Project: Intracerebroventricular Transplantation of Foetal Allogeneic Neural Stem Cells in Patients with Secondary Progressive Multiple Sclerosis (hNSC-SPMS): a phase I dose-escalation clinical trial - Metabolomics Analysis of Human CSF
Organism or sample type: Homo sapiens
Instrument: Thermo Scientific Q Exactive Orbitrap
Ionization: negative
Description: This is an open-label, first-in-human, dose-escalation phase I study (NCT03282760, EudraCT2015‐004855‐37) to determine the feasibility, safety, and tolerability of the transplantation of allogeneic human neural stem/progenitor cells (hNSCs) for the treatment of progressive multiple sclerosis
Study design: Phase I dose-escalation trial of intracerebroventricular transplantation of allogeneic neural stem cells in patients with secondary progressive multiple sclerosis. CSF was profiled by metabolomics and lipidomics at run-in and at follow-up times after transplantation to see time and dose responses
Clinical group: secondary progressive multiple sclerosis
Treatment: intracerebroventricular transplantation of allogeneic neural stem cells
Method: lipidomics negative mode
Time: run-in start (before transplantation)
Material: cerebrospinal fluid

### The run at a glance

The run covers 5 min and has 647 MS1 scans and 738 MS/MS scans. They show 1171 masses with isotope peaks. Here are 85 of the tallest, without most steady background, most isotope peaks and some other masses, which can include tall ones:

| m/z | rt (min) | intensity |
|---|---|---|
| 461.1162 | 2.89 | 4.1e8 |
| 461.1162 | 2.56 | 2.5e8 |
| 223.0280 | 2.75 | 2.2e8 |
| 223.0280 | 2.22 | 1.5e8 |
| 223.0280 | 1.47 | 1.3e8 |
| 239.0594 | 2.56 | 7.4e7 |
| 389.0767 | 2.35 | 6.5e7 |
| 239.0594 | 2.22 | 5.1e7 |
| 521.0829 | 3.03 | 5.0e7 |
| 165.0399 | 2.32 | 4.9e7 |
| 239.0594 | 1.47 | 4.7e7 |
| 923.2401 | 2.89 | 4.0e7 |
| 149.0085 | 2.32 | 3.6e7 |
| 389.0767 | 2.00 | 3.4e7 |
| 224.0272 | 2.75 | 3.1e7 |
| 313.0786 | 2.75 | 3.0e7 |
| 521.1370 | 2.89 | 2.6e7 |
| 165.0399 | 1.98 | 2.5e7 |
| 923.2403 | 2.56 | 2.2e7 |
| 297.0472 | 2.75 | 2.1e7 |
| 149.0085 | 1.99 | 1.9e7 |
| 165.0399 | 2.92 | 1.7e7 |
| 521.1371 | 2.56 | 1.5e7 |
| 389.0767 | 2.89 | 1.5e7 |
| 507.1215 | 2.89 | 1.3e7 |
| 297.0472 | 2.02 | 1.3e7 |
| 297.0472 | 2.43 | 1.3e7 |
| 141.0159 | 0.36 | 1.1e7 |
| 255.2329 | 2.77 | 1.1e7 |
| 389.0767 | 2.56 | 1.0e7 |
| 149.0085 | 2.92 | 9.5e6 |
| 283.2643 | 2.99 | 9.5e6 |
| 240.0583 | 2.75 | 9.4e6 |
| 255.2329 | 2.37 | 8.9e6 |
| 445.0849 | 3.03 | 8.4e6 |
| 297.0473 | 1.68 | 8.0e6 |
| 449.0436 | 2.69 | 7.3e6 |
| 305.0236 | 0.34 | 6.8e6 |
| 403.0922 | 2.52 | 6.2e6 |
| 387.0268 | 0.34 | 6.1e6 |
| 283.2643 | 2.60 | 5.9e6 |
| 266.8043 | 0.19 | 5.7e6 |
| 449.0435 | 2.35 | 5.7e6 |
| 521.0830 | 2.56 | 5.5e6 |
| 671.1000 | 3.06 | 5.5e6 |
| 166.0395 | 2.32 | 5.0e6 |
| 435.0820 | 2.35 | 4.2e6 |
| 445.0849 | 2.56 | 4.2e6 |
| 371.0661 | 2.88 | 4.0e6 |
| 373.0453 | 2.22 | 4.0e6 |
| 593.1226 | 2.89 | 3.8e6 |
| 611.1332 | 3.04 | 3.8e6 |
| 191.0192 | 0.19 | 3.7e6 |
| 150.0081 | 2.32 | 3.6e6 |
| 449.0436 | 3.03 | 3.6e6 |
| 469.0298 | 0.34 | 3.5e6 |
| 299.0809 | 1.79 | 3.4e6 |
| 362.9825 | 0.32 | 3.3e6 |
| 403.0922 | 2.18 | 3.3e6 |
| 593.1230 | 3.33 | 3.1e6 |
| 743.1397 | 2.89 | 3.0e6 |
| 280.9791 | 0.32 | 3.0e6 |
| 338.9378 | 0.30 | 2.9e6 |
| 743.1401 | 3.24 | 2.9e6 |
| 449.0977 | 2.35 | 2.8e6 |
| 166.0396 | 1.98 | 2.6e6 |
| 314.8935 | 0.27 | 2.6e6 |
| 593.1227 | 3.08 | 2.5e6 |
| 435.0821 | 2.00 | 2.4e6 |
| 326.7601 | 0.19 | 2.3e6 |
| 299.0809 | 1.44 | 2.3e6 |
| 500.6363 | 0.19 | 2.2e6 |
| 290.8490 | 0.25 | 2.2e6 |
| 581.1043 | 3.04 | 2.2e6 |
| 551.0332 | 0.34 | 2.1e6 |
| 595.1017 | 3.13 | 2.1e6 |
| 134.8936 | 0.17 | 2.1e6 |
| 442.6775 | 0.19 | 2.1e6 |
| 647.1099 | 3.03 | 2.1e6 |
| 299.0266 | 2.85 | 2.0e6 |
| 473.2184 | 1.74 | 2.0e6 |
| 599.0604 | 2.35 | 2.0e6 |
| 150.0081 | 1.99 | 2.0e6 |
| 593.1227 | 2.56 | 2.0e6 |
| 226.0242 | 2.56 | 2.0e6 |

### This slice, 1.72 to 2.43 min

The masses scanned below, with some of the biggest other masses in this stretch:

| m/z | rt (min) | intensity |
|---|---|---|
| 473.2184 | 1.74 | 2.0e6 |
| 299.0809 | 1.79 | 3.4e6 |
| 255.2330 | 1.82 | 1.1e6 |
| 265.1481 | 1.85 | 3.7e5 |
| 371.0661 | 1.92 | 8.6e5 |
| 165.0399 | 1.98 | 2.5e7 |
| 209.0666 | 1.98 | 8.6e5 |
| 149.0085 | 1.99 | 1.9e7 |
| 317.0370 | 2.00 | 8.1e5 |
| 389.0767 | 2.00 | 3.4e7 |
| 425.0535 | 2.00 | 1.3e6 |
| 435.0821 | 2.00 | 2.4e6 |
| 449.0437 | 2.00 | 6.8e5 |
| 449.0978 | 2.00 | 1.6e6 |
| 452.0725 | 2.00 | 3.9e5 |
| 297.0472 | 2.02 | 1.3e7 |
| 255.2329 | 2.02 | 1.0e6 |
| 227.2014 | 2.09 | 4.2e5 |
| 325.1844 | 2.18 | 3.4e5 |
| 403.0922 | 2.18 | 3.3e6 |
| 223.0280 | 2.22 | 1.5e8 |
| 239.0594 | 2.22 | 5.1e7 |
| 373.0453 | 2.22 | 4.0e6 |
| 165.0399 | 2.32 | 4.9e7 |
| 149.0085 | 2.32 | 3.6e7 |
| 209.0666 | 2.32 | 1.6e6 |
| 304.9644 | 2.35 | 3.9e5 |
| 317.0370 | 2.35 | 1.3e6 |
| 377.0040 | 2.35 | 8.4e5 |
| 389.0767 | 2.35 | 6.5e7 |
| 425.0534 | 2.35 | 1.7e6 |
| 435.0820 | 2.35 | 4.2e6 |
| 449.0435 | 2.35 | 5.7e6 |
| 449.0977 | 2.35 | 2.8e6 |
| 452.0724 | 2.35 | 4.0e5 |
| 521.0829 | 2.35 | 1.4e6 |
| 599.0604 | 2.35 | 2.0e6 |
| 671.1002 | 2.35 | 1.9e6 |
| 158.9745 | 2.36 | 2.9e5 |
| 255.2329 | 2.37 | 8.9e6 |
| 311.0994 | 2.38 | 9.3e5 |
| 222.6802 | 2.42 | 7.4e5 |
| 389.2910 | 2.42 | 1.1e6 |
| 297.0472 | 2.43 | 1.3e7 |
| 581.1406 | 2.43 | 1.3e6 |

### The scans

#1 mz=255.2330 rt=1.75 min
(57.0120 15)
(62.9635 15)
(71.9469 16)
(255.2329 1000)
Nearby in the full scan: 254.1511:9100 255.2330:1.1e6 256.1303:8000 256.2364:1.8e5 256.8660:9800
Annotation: Ion formula C16H31O2-; adduct and structure open.

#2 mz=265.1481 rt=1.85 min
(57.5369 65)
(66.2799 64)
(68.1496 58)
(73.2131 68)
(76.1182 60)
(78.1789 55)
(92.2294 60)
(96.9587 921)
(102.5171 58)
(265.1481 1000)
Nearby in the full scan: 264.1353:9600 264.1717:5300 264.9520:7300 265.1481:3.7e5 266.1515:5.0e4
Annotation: Tentative composition C12H25O4S-. A better scan would help confirm this.

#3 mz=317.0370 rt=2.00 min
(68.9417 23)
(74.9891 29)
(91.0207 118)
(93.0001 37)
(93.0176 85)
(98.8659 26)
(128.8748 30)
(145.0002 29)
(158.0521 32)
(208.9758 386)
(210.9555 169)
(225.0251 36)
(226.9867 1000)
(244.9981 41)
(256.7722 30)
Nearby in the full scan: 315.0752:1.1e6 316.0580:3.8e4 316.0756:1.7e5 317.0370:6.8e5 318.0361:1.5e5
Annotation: Likely inorganic or metal-containing ion. Confidence 0.80.

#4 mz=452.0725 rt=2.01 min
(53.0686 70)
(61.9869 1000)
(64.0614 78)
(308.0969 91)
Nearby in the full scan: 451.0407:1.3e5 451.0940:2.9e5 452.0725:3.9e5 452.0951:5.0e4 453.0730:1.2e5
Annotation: Likely inorganic or metal-containing ion. A better scan would help confirm this. Confidence 0.78.

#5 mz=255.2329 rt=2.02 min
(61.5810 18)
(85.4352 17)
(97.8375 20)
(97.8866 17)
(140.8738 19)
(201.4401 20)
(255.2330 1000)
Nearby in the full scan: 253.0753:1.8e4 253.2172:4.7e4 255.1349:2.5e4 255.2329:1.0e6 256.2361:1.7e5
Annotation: Tentative composition C16H31O2-. A better scan would help confirm this.

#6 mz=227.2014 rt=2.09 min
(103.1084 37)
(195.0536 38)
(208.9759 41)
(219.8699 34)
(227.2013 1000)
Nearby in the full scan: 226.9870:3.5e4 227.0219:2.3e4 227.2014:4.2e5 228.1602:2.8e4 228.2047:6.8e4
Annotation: Tentative composition C14H27O2-.

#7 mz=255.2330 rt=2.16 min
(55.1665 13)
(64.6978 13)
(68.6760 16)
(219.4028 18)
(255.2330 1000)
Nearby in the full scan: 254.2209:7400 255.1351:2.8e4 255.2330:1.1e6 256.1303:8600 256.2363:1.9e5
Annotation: Tentative composition C16H31O2-. A better scan would help confirm this.

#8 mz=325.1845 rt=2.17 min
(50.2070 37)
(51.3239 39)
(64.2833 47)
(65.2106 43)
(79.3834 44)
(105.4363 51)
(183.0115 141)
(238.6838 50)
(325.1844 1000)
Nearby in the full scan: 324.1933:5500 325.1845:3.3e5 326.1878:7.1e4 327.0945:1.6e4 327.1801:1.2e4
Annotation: Ion formula C18H29O3S-; adduct and structure open. A better scan would help confirm this.

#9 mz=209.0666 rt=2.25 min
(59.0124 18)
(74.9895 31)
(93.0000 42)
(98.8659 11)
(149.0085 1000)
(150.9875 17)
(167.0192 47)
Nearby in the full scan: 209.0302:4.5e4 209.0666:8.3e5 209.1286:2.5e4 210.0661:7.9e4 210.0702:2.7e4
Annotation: Formula candidates: C6H8F3N4O-, score 0.68. If right, neutral C6H9F3N4O, [M-H]-. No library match.

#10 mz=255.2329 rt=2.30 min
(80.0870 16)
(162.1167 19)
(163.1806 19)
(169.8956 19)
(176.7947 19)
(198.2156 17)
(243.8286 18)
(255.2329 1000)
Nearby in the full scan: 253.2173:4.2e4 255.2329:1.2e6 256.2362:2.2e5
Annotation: Tentative composition C16H31O2-.

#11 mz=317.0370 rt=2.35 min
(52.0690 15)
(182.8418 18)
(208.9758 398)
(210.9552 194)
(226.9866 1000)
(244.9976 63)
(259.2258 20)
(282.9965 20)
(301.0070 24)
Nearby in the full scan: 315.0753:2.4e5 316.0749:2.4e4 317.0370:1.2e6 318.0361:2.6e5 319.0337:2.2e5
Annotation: Likely inorganic or metal-containing ion. Confidence 0.80.

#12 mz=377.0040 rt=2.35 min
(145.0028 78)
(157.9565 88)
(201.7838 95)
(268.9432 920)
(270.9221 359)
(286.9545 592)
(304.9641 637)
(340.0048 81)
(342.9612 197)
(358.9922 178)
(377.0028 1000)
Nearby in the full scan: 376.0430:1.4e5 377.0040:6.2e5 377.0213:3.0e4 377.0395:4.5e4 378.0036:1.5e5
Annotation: Likely inorganic or metal-containing ion. Confidence 0.80.

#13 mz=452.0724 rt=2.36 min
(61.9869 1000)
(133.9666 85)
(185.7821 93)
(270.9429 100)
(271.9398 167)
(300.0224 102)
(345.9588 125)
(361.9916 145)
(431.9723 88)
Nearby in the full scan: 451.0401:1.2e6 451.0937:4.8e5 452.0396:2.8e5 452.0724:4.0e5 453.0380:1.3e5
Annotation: Likely inorganic or metal-containing ion. A better scan would help confirm this. Confidence 0.78.

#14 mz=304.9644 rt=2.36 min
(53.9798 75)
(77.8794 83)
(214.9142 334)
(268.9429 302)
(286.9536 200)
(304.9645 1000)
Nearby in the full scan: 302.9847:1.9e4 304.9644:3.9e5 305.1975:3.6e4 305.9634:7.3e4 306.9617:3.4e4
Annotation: Likely inorganic or metal-containing ion. Confidence 0.80.

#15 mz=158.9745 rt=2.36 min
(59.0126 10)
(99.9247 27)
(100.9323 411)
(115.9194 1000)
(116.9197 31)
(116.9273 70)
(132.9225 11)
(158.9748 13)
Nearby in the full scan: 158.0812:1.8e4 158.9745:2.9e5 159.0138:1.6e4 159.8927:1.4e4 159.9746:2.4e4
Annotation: Likely inorganic or metal-containing ion. Confidence 0.80.

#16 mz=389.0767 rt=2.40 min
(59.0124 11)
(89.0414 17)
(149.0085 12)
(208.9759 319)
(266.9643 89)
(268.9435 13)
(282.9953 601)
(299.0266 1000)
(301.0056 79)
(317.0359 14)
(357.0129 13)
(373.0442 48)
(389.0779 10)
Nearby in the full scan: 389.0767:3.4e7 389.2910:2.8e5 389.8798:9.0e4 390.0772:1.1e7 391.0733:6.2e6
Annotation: Formula candidates: C13H17N4O8S-, score 0.23. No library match.

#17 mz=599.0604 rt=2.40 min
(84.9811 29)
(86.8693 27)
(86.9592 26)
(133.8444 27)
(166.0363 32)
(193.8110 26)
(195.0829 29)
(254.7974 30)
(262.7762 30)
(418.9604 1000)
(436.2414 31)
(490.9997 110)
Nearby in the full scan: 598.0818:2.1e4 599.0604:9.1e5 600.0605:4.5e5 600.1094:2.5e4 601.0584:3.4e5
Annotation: Likely inorganic or metal-containing ion. Confidence 0.65.

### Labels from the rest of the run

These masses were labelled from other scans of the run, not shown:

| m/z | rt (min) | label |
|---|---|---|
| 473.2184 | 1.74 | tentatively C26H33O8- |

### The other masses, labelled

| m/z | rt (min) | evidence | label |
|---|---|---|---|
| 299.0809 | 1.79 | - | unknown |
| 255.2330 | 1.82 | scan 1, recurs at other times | probably C16H31O2- (perhaps background, or a peak's tail) |
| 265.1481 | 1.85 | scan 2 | tentatively C12H25O4S- |
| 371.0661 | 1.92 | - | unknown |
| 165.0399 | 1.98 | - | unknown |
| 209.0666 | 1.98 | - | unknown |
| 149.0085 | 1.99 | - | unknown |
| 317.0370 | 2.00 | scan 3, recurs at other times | probably an inorganic or metal-containing ion (perhaps background, or a peak's tail) |
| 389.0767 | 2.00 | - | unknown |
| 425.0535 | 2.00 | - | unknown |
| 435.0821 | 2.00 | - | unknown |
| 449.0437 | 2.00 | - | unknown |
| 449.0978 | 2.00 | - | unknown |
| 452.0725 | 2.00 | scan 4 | probably an inorganic or metal-containing ion |
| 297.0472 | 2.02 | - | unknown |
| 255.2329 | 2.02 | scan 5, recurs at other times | tentatively C16H31O2- (perhaps background, or a peak's tail) |
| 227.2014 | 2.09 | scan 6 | tentatively C14H27O2- |
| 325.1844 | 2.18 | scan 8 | probably C18H29O3S- |
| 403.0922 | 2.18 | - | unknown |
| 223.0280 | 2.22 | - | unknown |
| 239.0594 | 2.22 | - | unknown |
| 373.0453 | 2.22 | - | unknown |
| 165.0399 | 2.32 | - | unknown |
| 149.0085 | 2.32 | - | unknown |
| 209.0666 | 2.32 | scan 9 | unknown |
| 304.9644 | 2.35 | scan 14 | probably an inorganic or metal-containing ion |
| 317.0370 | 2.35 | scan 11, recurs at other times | probably an inorganic or metal-containing ion (perhaps background, or a peak's tail) |
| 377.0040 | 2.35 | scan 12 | probably an inorganic or metal-containing ion |
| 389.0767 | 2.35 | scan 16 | unknown |
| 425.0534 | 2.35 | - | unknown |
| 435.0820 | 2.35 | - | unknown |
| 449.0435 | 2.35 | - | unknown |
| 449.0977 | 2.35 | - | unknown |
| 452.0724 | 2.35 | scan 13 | probably an inorganic or metal-containing ion |
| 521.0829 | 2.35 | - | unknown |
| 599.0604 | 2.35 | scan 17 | probably an inorganic or metal-containing ion |
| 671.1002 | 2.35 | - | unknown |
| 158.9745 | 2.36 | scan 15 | probably an inorganic or metal-containing ion |
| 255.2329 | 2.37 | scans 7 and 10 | tentatively C16H31O2- |
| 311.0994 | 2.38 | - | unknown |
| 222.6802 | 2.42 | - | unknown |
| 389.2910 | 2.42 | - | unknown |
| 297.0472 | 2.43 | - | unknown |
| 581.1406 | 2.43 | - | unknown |